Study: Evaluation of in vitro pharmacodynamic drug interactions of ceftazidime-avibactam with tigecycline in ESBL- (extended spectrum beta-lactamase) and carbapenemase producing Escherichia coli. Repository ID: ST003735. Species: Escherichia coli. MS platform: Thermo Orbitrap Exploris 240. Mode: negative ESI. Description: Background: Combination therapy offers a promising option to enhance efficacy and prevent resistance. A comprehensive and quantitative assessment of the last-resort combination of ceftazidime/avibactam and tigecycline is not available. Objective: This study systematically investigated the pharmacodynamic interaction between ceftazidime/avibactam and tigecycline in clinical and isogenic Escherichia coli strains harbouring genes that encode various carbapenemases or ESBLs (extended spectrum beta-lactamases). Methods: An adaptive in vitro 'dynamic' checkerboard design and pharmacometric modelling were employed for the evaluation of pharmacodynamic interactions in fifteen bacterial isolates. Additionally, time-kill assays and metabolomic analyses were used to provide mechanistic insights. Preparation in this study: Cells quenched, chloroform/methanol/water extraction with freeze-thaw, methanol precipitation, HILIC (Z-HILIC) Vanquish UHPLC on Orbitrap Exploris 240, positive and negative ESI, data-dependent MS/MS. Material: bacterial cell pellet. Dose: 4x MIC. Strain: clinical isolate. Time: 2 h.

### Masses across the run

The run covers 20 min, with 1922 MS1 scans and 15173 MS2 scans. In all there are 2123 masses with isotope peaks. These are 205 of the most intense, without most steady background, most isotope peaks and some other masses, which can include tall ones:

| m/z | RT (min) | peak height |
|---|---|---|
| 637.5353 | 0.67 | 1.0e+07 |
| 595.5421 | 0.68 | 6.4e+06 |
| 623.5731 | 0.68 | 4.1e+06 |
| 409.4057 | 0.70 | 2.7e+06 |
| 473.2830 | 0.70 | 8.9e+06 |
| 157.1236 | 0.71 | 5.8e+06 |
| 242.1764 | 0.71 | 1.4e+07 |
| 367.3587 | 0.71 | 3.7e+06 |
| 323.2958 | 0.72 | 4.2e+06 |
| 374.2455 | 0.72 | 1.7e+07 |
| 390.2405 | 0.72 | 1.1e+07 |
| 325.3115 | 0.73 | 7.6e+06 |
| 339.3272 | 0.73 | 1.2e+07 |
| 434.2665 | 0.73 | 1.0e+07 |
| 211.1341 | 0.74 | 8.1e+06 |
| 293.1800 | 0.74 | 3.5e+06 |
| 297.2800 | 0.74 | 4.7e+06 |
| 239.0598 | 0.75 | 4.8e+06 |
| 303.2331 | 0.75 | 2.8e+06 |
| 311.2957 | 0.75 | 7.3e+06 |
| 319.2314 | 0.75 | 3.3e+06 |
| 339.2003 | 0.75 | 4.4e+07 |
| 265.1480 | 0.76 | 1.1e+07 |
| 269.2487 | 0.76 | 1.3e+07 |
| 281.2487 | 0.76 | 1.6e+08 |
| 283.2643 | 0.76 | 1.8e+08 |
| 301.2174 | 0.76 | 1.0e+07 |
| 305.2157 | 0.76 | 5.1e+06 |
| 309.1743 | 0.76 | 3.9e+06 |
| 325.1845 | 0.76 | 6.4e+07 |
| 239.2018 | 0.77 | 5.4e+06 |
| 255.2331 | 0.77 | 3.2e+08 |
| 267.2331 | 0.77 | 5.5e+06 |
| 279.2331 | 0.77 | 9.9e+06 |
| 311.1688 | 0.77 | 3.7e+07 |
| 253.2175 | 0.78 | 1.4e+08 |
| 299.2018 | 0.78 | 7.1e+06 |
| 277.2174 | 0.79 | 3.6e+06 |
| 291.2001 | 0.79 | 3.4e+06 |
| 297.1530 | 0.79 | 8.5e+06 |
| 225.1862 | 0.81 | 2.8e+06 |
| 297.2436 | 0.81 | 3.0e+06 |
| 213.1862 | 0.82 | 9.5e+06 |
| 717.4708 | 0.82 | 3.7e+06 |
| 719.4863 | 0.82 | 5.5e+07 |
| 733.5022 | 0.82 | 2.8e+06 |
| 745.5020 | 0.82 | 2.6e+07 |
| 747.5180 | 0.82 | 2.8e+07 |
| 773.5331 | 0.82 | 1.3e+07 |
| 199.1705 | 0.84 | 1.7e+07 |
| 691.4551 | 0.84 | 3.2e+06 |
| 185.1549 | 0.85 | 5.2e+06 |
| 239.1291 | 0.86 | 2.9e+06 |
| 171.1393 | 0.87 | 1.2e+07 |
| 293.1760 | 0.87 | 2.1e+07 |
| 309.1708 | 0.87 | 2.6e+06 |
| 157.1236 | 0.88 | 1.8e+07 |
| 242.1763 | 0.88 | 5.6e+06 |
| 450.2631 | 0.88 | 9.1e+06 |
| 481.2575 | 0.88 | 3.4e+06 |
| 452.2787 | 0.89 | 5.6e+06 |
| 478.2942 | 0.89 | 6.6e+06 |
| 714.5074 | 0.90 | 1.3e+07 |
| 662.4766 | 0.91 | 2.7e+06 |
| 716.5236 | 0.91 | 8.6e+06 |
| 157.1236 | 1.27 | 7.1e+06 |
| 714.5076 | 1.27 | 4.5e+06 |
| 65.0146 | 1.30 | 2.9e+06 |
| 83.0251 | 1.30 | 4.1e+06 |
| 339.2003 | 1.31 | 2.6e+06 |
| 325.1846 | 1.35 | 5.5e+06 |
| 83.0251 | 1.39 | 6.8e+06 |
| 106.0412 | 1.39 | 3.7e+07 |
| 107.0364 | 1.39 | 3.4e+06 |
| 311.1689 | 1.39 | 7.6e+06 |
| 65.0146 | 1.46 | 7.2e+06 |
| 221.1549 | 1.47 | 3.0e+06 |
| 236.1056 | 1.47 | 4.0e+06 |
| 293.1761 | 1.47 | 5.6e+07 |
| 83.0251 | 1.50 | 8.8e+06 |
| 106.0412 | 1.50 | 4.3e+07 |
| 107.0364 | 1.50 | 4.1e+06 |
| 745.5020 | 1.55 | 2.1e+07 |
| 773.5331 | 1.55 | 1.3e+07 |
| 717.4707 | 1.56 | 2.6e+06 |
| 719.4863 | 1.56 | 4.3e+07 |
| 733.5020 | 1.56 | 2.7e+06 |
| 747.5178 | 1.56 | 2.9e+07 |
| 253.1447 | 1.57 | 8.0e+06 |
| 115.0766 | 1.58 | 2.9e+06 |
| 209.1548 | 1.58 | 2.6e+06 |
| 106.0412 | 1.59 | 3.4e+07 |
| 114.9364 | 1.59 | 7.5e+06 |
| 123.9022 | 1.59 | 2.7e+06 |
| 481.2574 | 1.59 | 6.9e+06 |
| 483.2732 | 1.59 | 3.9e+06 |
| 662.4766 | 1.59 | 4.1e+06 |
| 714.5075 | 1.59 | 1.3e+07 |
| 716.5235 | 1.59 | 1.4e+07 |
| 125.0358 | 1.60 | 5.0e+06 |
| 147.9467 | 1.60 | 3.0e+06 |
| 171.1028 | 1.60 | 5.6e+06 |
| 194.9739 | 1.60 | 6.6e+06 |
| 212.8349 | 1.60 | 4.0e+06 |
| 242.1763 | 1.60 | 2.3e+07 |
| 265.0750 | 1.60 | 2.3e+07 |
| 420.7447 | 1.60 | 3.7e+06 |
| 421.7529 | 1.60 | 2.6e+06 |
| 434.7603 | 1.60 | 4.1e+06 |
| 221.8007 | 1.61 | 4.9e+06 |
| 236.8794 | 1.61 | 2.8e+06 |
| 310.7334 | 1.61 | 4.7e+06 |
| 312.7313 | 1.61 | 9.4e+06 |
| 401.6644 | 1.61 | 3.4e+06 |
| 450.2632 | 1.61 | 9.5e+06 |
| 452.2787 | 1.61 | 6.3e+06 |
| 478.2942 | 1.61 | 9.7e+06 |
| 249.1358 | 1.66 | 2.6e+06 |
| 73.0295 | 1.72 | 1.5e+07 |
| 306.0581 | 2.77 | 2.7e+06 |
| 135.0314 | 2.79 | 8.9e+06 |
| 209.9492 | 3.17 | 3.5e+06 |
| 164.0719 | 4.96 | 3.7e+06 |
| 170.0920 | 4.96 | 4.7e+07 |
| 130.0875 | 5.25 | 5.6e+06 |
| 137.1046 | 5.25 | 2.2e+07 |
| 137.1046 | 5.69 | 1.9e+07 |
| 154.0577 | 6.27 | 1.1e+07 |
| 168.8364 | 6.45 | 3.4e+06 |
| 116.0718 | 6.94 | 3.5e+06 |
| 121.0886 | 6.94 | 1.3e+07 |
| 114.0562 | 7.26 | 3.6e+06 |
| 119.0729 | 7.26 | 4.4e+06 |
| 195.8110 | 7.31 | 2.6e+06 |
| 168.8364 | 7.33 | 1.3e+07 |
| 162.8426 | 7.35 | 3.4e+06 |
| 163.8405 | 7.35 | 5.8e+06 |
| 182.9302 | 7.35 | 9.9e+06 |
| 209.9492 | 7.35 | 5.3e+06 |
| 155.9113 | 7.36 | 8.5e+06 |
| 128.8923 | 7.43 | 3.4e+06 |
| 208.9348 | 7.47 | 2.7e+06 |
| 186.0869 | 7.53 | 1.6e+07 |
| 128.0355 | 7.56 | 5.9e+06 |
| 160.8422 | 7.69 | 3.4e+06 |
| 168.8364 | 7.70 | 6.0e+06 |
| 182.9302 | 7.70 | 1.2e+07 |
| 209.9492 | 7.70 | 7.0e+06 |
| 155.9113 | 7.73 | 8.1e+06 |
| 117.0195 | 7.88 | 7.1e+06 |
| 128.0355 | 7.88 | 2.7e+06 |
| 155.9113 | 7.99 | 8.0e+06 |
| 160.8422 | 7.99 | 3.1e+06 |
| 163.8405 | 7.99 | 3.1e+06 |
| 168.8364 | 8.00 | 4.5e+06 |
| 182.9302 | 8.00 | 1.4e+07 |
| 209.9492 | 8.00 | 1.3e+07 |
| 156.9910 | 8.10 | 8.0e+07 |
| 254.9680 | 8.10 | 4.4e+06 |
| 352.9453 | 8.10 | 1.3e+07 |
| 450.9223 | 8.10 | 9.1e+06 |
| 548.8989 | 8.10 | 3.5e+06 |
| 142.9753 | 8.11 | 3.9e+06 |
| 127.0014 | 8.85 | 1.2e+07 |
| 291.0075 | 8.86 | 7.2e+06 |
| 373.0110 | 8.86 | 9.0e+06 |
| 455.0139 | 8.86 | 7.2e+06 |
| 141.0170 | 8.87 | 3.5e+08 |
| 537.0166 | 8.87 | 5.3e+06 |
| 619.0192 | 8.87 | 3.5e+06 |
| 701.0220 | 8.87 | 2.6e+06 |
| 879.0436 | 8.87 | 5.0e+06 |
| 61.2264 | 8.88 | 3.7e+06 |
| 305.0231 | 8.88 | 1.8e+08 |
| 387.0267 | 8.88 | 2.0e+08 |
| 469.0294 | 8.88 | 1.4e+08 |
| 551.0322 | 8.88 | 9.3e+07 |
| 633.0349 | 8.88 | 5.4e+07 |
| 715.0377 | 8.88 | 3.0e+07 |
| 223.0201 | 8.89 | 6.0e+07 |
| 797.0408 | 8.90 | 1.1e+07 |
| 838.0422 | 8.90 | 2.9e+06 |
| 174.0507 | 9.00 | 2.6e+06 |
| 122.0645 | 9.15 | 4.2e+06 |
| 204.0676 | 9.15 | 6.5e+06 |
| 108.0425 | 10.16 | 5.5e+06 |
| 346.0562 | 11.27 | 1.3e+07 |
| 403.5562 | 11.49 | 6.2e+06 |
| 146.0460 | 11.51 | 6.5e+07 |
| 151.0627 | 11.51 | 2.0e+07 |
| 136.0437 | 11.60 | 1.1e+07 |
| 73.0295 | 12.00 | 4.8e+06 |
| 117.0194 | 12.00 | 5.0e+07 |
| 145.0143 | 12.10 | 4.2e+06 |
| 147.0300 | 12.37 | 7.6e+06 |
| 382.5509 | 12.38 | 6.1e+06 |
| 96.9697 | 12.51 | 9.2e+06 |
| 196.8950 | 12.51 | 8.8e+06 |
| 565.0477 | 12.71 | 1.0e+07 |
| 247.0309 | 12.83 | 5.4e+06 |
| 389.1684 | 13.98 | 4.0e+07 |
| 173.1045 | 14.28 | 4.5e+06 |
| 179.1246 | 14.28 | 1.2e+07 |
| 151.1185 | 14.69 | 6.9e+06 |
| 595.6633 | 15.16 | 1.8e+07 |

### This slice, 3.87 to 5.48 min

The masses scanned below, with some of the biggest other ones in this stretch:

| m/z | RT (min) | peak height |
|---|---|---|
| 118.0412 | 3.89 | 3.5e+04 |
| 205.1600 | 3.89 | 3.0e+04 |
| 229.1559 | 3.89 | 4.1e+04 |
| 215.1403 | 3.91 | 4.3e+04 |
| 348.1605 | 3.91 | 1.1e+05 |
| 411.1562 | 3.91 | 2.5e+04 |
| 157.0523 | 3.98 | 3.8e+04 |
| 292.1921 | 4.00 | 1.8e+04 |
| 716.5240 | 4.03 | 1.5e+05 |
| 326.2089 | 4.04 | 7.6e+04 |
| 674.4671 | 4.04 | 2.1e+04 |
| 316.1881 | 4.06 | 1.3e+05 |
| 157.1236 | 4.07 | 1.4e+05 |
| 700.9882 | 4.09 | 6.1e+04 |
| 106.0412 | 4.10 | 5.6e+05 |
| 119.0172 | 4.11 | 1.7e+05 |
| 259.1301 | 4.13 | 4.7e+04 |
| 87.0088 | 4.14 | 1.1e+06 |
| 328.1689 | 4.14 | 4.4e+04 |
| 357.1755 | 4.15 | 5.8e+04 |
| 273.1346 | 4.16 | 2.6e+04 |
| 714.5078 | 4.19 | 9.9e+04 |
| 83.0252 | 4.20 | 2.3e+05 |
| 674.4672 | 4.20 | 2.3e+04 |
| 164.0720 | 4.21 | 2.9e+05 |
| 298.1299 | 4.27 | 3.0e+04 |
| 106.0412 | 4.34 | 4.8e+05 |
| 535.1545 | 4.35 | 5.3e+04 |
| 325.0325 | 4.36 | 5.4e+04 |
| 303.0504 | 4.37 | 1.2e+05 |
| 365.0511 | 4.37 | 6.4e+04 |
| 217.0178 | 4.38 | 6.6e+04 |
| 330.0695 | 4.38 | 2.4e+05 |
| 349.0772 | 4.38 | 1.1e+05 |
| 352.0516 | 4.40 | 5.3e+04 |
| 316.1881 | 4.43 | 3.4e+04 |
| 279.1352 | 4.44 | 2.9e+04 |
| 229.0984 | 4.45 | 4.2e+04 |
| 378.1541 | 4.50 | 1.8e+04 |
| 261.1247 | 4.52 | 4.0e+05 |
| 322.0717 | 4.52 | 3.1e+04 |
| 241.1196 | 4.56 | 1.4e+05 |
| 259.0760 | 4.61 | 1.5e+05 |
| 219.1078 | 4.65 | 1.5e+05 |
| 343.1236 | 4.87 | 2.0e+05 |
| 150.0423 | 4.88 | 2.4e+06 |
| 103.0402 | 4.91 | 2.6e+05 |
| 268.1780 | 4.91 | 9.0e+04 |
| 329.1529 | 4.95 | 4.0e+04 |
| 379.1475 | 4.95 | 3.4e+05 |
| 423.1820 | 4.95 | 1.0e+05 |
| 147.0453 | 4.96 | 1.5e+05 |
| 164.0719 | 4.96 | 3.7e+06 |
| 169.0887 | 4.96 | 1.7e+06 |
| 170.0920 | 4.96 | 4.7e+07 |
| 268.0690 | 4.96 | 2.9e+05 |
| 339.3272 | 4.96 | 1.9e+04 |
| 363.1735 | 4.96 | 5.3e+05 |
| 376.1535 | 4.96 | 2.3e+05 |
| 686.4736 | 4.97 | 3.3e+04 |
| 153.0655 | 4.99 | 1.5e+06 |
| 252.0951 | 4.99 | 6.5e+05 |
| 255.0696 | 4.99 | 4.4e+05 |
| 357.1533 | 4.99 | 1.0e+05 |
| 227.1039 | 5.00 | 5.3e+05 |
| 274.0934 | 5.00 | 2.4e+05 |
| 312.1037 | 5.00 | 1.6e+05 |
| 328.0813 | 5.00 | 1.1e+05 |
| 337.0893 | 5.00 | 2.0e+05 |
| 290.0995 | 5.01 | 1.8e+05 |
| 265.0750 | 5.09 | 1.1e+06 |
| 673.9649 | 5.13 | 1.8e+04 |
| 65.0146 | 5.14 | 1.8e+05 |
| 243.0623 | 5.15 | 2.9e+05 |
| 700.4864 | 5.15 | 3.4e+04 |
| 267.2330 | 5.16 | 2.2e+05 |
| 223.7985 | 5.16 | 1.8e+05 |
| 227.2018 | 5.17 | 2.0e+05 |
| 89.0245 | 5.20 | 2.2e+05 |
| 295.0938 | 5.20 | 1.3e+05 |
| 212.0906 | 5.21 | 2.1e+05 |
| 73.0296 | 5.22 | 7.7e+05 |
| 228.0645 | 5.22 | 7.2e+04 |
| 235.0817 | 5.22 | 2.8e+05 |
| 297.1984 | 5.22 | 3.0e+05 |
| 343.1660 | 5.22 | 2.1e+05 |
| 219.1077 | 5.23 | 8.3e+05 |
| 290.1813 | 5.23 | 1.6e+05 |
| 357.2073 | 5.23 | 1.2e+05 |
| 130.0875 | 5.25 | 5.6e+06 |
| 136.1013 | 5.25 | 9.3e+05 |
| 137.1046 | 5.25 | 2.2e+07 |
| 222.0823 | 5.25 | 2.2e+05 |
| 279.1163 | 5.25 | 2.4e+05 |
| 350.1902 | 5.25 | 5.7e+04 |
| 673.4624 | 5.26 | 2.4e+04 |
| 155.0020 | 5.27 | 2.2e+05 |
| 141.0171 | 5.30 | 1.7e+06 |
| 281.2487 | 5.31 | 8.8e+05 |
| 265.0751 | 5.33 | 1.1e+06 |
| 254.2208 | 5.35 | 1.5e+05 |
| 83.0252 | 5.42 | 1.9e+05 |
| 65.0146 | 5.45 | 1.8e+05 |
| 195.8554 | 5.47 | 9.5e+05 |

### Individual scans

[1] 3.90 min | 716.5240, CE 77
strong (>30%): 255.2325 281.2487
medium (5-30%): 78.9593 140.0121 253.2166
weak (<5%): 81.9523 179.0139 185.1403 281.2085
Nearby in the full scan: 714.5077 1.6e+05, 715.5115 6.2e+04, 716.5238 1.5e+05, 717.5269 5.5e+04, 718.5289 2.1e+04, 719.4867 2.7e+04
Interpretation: The fragments point to phosphatidylethanolamine: PE 16:0_18:1, C39H76NO8P, [M-H]-.
Peaks:
- 78.9593 O3P-
- 140.0121 C2H7NO4P-
- 253.2166 C16H29O2-
- 255.2325 C16H31O2-
- 281.2487 C18H33O2-

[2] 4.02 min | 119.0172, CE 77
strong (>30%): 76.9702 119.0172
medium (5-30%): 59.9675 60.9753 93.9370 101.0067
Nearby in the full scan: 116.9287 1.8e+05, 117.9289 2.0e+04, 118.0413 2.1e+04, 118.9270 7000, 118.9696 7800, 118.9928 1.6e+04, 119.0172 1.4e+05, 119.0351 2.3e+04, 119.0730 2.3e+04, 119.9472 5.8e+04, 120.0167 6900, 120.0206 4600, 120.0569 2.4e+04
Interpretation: Tentative composition C4H7O2S-.
Peaks:
- 60.9753 CHOS- (C3H6O lost)
- 76.9702 CHO2S- (C3H6 lost)
- 101.0067 C4H5OS- (H2O lost)
- 119.0172 C4H7O2S- (precursor)

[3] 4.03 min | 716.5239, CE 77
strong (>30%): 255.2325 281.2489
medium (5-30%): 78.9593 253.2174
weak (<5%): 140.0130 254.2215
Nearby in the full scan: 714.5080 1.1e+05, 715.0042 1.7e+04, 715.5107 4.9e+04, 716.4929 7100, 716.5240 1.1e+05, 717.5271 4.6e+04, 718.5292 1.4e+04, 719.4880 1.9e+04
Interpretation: PE 16:0_18:1, C39H76NO8P, [M-H]-; phosphatidylethanolamine by its class-specific fragments.
Peaks:
- 78.9593 O3P-
- 253.2174 C16H29O2-
- 255.2325 C16H31O2-
- 281.2489 C18H33O2-

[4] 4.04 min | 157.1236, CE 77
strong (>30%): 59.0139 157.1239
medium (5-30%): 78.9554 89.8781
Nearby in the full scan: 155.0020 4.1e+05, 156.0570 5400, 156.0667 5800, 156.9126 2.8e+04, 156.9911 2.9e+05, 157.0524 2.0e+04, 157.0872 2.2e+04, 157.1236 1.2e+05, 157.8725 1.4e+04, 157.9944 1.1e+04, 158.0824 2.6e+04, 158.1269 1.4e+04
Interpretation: C9H17O2-; most likely C9H18O2 as [M-H]-. No structure assigned.
Peaks:
- 59.0139 C2H3O2- (C7H14 lost)
- 157.1239 C9H17O2- (precursor)
Possible structures for C9H18O2 [M-H]- (probability):
- Heptyl acetate, CCCCCCCOC(C)=O, p=0.34
- something else, p=0.66

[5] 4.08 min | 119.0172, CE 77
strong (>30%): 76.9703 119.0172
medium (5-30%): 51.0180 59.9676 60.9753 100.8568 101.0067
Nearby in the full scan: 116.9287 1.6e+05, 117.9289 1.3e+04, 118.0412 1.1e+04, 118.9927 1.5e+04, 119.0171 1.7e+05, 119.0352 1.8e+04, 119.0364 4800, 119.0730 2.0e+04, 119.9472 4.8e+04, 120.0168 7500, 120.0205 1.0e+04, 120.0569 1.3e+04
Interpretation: Tentative composition C4H7O2S-. Likely class: Sulfonyls.
Peaks:
- 60.9753 CHOS- (C3H6O lost)
- 76.9703 CHO2S- (C3H6 lost)
- 101.0067 C4H5OS- (H2O lost)
- 119.0172 C4H7O2S- (precursor)

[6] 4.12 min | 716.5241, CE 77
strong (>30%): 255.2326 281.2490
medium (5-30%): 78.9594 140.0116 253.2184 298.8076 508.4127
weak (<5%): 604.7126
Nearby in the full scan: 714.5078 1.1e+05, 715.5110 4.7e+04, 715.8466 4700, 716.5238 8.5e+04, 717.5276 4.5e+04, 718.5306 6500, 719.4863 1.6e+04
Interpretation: PE 16:0_18:1, C39H76NO8P, [M-H]-; phosphatidylethanolamine by its class-specific fragments.
Peaks:
- 78.9594 O3P-
- 140.0116 C2H7NO4P-
- 253.2184 C16H29O2-
- 255.2326 C16H31O2-
- 281.2490 C18H33O2-
- 508.4127 C27H59NO5P-

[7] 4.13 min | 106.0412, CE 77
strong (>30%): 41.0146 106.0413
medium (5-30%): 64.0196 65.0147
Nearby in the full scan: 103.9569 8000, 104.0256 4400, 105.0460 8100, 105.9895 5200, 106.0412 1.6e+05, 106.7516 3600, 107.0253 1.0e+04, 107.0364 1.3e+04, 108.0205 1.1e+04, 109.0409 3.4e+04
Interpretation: C5H4N3-; most likely C5H5N3 as [M-H]-. No structure assigned.
Peaks:
- 64.0196 C4H2N- (CH2N2 lost)
- 65.0147 C3HN2- (C2H3N lost)
- 106.0413 C5H4N3- (precursor)
Possible structures for C5H5N3 [M-H]- (probability):
- 5-ethynyl-1H-imidazol-2-amine, C#Cc1cnc(N)[nH]1, p=0.11
- CC(CC#N)=NC#N (in silico), p=0.04
- something else, p=0.85

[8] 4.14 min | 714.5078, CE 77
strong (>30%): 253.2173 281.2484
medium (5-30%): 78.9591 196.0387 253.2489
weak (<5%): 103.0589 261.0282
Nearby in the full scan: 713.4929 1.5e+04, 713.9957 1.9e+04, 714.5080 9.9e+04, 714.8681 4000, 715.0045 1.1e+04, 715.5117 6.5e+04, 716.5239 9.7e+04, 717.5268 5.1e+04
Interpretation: Lipid: PE 16:1_18:1 (C39H74NO8P, [M-H]-). Chain lengths come from the fragments; sn-positions and double-bond positions are open.
Peaks:
- 78.9591 O3P-
- 196.0387 C5H11NO5P-
- 253.2173 C16H29O2-
- 281.2484 C18H33O2-

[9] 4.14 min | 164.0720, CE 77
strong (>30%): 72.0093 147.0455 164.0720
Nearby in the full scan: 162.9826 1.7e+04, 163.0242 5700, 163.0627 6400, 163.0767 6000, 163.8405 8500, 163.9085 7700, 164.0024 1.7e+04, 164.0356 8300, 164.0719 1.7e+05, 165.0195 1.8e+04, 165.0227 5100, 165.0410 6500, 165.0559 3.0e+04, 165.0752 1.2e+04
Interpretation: C9H11NO2, seen as [M-H]-; assigned to Phenylalanine, NC(Cc1ccccc1)C(=O)O. Likely class: Carboxylic acids and derivatives.
Peaks:
- 72.0093 C2H2NO2- (C7H8 lost)
- 147.0455 C9H7O2- (NH3 lost)
- 164.0720 C9H10NO2- (precursor)
Possible structures for C9H11NO2 [M-H]- (probability):
- Phenylalanine, NC(Cc1ccccc1)C(=O)O, p=0.97
- something else, p=0.03

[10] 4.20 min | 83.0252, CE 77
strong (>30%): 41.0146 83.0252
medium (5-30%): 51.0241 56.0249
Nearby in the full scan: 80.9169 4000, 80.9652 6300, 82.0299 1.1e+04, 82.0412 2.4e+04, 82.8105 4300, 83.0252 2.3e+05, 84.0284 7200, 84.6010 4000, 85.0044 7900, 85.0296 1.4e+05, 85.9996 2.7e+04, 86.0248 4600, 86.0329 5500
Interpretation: Ion formula C3H3N2O-; adduct and structure open.
Possible structures for C3H4N2O [M-H]- (probability):
- 1,3-Dihydroimidazol-2-one, O=c1[nH]cc[nH]1, p=0.28
- Cyanoacetamide, N#CCC(N)=O, p=0.06
- something else, p=0.66

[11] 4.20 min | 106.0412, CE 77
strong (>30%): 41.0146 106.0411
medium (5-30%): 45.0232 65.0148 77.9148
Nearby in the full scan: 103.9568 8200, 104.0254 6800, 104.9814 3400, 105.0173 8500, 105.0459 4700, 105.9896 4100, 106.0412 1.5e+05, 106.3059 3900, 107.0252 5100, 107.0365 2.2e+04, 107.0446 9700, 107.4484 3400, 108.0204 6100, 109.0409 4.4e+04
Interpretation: C5H4N3-; most likely C5H5N3 as [M-H]-. No structure assigned.
Peaks:
- 65.0148 C3HN2- (C2H3N lost)
- 106.0411 C5H4N3- (precursor)
Possible structures for C5H5N3 [M-H]- (probability):
- 5-methyl-1H-pyrazole-3-carbonitrile, Cc1cc(C#N)n[nH]1, p=0.05
- 5-methyl-1H-imidazole-4-carbonitrile, Cc1[nH]cnc1C#N, p=0.05
- 5-methyl-1H-pyrazole-4-carbonitrile, Cc1[nH]ncc1C#N, p=0.03
- something else, p=0.87

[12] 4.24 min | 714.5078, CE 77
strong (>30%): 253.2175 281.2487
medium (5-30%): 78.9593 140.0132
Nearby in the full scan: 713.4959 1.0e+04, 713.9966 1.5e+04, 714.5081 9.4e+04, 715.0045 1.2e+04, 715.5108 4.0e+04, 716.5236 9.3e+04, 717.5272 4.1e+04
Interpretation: C39H73NO8P-; most likely C39H74NO8P as [M-H]-. No structure assigned. Likely class: Glycerophospholipids.
Peaks:
- 78.9593 O3P-
- 253.2175 C16H29O2-
- 281.2487 C18H33O2-

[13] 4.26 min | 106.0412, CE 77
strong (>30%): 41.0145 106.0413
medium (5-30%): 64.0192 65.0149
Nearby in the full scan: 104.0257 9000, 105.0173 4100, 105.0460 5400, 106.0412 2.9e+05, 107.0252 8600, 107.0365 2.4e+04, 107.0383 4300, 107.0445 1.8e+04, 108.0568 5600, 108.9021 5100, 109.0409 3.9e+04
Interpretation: Ion formula C5H4N3-; adduct and structure open.
Peaks:
- 64.0192 C4H2N- (CH2N2 lost)
- 65.0149 C3HN2- (C2H3N lost)
- 106.0413 C5H4N3- (precursor)

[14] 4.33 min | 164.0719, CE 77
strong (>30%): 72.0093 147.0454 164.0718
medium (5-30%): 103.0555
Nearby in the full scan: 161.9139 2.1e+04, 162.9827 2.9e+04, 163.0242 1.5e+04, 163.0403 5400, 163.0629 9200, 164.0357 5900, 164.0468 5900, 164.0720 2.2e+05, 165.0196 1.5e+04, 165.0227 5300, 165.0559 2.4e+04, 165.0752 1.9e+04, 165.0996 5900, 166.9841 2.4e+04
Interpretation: C9H11NO2, seen as [M-H]-; assigned to Phenylalanine, NC(Cc1ccccc1)C(=O)O. Likely class: Carboxylic acids and derivatives.
Peaks:
- 72.0093 C2H2NO2- (C7H8 lost)
- 103.0555 C8H7- (CH3NO2 lost)
- 147.0454 C9H7O2- (NH3 lost)
- 164.0718 C9H10NO2- (precursor)
Possible structures for C9H11NO2 [M-H]- (probability):
- Phenylalanine, NC(Cc1ccccc1)C(=O)O, p=0.97
- something else, p=0.03

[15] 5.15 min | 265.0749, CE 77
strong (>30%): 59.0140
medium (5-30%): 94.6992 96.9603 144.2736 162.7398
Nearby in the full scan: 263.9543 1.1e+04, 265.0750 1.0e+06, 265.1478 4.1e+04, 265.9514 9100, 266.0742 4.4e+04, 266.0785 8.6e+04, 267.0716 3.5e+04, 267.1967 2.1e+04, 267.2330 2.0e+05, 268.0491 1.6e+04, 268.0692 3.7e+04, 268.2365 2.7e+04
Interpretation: Tentative composition C10H17O6S-. A better scan would help confirm this.
Peaks:
- 59.0140 C2H3O2-
- 96.9603 HO4S-

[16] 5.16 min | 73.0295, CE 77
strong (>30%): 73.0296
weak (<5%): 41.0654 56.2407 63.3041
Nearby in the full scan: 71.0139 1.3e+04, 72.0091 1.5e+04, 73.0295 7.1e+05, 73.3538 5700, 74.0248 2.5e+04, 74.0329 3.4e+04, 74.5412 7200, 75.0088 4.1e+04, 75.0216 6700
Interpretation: Ion formula C3H5O2-; adduct and structure open. A better scan would help confirm this.

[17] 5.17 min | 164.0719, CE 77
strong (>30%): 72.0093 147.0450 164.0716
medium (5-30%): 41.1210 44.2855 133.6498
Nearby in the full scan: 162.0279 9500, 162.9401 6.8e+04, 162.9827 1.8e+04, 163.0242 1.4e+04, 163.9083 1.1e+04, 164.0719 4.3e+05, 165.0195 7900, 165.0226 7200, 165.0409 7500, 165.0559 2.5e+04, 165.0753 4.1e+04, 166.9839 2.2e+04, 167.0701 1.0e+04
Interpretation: C9H11NO2, seen as [M-H]-; assigned to Phenylalanine, NC(Cc1ccccc1)C(=O)O. Likely class: Carboxylic acids and derivatives.
Peaks:
- 72.0093 C2H2NO2- (C7H8 lost)
- 147.0450 C9H7O2- (NH3 lost)
- 164.0716 C9H10NO2- (precursor)
Possible structures for C9H11NO2 [M-H]- (probability):
- Phenylalanine, NC(Cc1ccccc1)C(=O)O, p=0.97
- something else, p=0.03

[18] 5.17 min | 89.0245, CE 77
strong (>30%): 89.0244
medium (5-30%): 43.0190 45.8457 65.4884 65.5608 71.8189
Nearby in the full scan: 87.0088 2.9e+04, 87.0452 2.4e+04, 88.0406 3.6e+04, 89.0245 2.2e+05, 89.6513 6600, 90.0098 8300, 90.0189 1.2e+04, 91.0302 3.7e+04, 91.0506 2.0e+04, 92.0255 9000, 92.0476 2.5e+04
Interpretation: Ion formula C3H5O3-; adduct and structure open. A better scan would help confirm this.

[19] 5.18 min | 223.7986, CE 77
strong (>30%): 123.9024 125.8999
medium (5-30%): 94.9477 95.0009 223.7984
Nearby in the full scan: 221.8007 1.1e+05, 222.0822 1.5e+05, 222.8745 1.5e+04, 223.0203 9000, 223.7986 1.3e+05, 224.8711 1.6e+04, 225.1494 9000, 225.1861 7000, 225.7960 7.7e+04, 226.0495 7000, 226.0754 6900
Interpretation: Likely inorganic or metal-containing ion. A better scan would help confirm this.

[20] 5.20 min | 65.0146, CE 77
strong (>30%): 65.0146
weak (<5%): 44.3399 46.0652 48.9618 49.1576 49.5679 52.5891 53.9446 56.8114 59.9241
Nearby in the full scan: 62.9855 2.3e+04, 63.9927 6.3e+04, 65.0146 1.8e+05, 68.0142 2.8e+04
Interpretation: Tentative composition C3HN2-.

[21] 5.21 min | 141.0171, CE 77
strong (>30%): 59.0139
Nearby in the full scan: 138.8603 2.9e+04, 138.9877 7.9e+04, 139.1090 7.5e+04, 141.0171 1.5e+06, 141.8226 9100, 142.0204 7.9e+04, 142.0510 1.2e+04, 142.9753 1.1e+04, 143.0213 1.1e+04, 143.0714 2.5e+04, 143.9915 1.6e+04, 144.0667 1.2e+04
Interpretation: Tentative composition C4H6NaO4-. This ion alone may not settle the call.
Peaks:
- 59.0139 C2H3O2- (C2H3NaO2 lost)

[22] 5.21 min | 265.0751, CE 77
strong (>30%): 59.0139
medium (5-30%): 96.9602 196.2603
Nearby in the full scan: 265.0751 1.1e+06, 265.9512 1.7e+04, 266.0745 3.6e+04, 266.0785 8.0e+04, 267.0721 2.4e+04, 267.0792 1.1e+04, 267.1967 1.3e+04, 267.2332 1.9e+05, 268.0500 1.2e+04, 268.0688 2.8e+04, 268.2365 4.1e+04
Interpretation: C10H17O6S-; most likely C10H18O6S as [M-H]-. No structure assigned. A better scan would help confirm this.
Peaks:
- 59.0139 C2H3O2-
- 96.9602 HO4S-

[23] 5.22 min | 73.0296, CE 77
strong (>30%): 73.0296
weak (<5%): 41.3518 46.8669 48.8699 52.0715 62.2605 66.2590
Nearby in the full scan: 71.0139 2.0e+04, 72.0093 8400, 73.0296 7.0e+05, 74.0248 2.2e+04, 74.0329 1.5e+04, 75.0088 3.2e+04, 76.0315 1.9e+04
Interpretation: Tentative composition C3H5O2-. A better scan would help confirm this.

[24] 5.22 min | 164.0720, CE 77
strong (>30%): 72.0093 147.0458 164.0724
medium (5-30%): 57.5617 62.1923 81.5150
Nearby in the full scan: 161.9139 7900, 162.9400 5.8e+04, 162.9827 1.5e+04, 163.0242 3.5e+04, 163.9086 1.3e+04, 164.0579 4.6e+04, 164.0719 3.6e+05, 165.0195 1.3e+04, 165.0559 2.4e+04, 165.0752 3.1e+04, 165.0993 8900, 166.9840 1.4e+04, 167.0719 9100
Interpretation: C9H11NO2, seen as [M-H]-; assigned to Phenylalanine, NC(Cc1ccccc1)C(=O)O.
Peaks:
- 72.0093 C2H2NO2- (C7H8 lost)
- 147.0458 C9H7O2- (NH3 lost)
- 164.0724 C9H10NO2- (precursor)
Possible structures for C9H11NO2 [M-H]- (probability):
- Phenylalanine, NC(Cc1ccccc1)C(=O)O, p=0.97
- something else, p=0.03

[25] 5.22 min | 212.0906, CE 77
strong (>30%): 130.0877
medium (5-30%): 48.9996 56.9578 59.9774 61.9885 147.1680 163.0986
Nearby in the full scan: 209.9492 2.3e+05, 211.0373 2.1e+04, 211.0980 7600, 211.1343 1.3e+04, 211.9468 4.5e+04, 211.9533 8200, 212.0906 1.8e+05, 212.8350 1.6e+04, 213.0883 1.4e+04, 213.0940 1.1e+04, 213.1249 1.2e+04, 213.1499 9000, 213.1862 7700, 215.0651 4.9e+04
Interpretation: Unknown.

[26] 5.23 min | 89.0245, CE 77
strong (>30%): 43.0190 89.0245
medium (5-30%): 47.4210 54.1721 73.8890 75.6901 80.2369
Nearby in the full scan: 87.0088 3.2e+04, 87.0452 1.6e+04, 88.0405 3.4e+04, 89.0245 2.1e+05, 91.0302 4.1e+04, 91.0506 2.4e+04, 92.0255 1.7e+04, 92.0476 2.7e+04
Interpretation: Ion formula C3H5O3-; adduct and structure open. A better scan would help confirm this.

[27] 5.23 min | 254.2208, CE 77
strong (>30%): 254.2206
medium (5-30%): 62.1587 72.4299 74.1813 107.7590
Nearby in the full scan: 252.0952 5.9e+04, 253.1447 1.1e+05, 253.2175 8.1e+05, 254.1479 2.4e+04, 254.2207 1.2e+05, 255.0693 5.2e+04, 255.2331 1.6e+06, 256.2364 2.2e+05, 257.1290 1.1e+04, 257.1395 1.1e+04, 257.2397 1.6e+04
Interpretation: Ion formula C16H29O2-; adduct and structure open. What was isolated is the M+1 isotope of that ion.

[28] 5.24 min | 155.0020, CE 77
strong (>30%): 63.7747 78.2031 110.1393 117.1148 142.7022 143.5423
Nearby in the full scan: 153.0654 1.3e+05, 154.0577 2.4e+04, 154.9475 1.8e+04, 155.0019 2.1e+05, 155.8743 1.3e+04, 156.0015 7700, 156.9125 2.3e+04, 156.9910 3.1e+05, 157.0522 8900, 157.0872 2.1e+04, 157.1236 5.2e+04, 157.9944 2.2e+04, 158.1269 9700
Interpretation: Tentative composition C3H7O5S-. This ion alone may not settle the call. Some main peaks are unassigned, so the spectrum may be mixed.

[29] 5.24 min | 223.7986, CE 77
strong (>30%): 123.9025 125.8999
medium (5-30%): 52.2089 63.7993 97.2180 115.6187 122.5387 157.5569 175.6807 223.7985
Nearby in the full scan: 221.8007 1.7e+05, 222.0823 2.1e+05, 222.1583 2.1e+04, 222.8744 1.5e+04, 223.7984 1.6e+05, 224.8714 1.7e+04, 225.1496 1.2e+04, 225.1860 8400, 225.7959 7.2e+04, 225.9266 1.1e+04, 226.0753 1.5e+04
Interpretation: Likely inorganic or metal-containing ion. A better scan would help confirm this.

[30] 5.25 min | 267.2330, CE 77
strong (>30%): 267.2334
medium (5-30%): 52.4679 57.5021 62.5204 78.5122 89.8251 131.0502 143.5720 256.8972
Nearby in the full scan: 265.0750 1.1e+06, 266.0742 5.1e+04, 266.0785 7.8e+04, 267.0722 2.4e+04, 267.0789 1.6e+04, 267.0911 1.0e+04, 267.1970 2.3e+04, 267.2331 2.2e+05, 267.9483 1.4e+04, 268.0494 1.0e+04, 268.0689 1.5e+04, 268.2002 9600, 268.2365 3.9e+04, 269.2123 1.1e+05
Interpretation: Tentative composition C17H31O2-. A better scan would help confirm this.

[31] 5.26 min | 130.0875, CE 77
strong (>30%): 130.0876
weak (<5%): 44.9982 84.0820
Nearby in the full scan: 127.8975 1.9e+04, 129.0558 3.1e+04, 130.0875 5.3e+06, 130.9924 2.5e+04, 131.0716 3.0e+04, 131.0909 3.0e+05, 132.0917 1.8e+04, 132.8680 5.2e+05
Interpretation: Ion formula C6H12NO2-; adduct and structure open. Likely class: Carboxylic acids and derivatives. A better scan would help confirm this.
Peaks:
- 44.9982 CHO2- (C5H11N lost)
- 84.0820 C5H10N- (CH2O2 lost)
- 130.0876 C6H12NO2- (precursor)

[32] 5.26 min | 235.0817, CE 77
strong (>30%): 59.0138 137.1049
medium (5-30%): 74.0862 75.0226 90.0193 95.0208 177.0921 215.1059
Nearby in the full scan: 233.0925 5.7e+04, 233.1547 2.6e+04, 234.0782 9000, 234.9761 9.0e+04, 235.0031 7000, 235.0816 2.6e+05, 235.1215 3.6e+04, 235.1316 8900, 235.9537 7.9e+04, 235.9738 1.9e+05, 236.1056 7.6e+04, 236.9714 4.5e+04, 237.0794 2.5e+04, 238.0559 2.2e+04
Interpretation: Losses from the precursor: H3PO4 to 137.1049.

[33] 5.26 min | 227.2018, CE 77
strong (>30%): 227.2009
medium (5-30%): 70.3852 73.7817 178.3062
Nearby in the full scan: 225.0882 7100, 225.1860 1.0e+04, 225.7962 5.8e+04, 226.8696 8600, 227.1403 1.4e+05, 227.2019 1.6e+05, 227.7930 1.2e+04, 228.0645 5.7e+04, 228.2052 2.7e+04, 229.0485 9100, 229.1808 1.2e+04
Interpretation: Ion formula C14H27O2-; adduct and structure open. A better scan would help confirm this.

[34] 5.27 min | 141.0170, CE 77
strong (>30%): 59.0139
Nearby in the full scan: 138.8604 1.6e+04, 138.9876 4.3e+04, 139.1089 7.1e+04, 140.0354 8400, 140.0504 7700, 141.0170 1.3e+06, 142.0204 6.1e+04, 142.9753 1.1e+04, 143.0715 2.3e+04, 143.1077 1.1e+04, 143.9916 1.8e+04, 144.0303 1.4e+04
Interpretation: Tentative composition C4H6NaO4-. This ion alone may not settle the call.
Peaks:
- 59.0139 C2H3O2- (C2H3NaO2 lost)

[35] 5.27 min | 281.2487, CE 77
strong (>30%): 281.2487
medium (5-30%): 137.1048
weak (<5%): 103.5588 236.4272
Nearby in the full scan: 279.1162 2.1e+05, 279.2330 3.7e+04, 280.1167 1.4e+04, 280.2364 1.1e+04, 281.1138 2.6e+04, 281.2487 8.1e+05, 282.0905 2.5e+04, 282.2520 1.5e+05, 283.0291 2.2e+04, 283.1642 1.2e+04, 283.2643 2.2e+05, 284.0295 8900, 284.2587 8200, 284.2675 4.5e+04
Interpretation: Ion formula C18H33O2-; adduct and structure open. A better scan would help confirm this.

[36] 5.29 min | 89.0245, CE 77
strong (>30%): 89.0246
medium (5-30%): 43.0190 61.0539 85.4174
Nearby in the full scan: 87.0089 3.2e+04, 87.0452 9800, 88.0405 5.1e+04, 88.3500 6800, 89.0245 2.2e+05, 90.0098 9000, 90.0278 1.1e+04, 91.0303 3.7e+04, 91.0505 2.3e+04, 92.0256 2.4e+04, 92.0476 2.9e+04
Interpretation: Ion formula C3H5O3-; adduct and structure open. A better scan would help confirm this.

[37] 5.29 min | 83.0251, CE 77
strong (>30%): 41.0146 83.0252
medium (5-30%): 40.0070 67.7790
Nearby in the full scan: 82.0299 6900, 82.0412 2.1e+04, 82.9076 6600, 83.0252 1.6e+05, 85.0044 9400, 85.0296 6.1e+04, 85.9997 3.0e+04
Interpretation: C3H3N2O-; most likely C3H4N2O as [M-H]-. No structure assigned.
Possible structures for C3H4N2O [M-H]- (probability):
- N-cyanoacetamide, CC(=O)NC#N, p=0.45
- something else, p=0.55

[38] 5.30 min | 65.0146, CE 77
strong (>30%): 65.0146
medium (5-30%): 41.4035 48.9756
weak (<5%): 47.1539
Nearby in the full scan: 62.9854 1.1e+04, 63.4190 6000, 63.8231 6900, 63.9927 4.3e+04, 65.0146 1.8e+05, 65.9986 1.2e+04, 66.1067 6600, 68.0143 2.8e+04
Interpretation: Ion formula C3HN2-; adduct and structure open. This ion alone may not settle the call.

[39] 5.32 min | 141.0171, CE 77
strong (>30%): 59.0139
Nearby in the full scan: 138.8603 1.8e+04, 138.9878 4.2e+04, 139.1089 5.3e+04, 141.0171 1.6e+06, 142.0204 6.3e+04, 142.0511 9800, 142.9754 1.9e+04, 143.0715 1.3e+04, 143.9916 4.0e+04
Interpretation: Tentative composition C4H6NaO4-. This ion alone may not settle the call.
Peaks:
- 59.0139 C2H3O2- (C2H3NaO2 lost)

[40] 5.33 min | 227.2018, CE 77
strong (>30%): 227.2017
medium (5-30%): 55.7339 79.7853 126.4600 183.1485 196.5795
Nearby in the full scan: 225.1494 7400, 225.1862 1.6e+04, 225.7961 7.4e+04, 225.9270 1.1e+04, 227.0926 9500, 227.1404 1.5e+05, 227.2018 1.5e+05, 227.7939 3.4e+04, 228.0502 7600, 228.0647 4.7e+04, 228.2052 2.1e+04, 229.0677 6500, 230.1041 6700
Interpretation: Ion formula C14H27O2-; adduct and structure open. A better scan would help confirm this. The spectrum may be mixed.

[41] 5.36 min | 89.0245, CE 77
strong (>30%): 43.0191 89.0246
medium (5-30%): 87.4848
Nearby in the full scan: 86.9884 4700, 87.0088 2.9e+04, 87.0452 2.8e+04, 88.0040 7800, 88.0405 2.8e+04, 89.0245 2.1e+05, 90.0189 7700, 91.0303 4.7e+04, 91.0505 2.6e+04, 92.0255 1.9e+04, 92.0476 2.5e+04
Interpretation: Ion formula C3H5O3-; adduct and structure open. A better scan would help confirm this.
Peaks:
- 43.0191 C2H3O- (CH2O2 lost)
- 89.0246 C3H5O3- (precursor)

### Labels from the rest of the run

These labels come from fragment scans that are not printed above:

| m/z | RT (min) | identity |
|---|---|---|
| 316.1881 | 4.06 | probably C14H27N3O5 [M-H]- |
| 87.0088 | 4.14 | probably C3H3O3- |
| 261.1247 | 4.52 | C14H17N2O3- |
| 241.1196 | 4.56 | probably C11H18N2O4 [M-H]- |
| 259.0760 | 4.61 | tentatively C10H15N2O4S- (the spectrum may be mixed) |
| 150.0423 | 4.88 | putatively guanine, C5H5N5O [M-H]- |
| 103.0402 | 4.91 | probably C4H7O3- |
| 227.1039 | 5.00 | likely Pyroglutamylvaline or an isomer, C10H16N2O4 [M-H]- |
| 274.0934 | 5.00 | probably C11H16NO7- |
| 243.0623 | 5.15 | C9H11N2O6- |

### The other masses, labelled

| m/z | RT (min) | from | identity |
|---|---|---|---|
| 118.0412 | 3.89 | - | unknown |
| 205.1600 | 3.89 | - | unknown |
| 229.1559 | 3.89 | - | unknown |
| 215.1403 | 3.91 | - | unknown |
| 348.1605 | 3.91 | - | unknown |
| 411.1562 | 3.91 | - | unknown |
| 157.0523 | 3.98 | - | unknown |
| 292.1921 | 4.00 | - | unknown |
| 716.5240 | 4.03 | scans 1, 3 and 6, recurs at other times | PE 16:0_18:1, C39H76NO8P [M-H]- (perhaps background, or a peak's tail) |
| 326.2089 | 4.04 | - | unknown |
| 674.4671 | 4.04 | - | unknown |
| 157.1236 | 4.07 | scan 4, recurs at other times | probably C9H18O2 [M-H]- (perhaps background, or a peak's tail) |
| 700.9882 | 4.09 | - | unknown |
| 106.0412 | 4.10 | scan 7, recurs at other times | probably C5H5N3 [M-H]- (perhaps background, or a peak's tail) |
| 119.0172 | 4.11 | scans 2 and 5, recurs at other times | tentatively C4H7O2S- (perhaps background, or a peak's tail) |
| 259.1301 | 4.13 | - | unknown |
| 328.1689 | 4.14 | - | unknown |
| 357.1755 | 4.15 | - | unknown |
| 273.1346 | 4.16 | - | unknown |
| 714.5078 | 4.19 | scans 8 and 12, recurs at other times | PE 16:1_18:1, C39H74NO8P [M-H]- (perhaps background, or a peak's tail) |
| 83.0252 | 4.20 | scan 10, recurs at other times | C3H3N2O- (perhaps background, or a peak's tail) |
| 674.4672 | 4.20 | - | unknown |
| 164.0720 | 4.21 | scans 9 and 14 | Phenylalanine, C9H11NO2 [M-H]- |
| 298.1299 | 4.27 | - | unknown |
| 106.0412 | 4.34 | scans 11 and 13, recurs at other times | probably C5H5N3 [M-H]- (perhaps background, or a peak's tail) |
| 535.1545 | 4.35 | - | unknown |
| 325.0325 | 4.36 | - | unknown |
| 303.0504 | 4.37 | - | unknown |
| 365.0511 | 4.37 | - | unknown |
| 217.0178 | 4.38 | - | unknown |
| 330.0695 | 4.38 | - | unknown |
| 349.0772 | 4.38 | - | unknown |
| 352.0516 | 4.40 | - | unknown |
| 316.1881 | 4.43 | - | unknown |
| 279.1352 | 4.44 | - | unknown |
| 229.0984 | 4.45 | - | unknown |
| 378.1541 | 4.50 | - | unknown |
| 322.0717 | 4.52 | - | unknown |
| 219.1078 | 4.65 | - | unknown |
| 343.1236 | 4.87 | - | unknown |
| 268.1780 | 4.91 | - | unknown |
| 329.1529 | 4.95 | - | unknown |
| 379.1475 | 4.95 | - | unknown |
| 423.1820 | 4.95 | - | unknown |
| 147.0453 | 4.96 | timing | probably an in-source fragment of the molecule that gives 164.0719 (Phenylalanine) |
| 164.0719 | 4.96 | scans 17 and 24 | Phenylalanine, C9H11NO2 [M-H]- |
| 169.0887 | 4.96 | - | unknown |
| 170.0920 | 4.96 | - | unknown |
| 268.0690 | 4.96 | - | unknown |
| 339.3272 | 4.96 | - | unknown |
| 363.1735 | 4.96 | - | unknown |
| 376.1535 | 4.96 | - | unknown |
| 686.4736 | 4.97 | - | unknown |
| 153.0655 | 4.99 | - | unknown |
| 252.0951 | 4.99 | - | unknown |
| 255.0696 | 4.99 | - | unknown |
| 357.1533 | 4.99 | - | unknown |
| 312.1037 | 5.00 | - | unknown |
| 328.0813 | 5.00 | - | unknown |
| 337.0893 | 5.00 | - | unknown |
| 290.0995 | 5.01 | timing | probably [M+NO3]- of the molecule that gives 227.1039 (likely Pyroglutamylvaline or an isomer) |
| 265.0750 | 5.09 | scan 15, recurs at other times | tentatively C10H17O6S- (perhaps background, or a peak's tail) |
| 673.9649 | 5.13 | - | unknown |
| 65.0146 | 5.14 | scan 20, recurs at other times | tentatively C3HN2- (perhaps background, or a peak's tail) |
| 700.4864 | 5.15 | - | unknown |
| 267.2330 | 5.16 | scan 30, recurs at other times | tentatively C17H31O2- (perhaps background, or a peak's tail) |
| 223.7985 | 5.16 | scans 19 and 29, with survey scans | probably an isotope peak of 221.8007 |
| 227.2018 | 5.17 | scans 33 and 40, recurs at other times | probably C14H27O2- (perhaps background, or a peak's tail) |
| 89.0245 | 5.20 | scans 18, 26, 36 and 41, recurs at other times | probably C3H5O3- (perhaps background, or a peak's tail) |
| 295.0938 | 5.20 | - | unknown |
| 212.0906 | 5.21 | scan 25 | unknown |
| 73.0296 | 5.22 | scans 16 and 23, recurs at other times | probably C3H5O2- (perhaps background, or a peak's tail) |
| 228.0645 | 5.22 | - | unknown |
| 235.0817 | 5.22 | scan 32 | unknown |
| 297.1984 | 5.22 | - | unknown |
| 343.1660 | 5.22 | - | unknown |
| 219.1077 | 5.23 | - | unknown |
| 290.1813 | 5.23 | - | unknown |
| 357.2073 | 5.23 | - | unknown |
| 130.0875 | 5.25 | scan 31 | probably C6H12NO2- |
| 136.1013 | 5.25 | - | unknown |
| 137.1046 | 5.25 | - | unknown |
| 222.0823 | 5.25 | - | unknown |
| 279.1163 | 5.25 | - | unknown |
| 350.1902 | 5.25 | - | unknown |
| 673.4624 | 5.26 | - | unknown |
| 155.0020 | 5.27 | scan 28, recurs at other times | tentatively C3H7O5S- (the spectrum may be mixed) (perhaps background, or a peak's tail) |
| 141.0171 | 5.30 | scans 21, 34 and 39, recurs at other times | tentatively C4H6NaO4- (perhaps background, or a peak's tail) |
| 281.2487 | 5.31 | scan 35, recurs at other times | probably C18H33O2- (perhaps background, or a peak's tail) |
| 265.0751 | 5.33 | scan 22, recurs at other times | probably C10H18O6S [M-H]- (perhaps background, or a peak's tail) |
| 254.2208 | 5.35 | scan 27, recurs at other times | perhaps an isotope peak of C16H29O2- (perhaps background, or a peak's tail) |
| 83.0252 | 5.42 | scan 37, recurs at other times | probably C3H4N2O [M-H]- (perhaps background, or a peak's tail) |
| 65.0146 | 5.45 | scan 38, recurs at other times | probably C3HN2- (perhaps background, or a peak's tail) |
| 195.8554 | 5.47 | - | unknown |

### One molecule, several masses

- At 4.96 min, 2 masses probably come from one molecule, Phenylalanine (C9H11NO2): 164.0719 [M-H]- and 147.0453 fragment.
- At 5.00 min, 2 masses probably come from one molecule, likely Pyroglutamylvaline or an isomer (C10H16N2O4): 227.1039 [M-H]- and 290.0995 [M+NO3]-.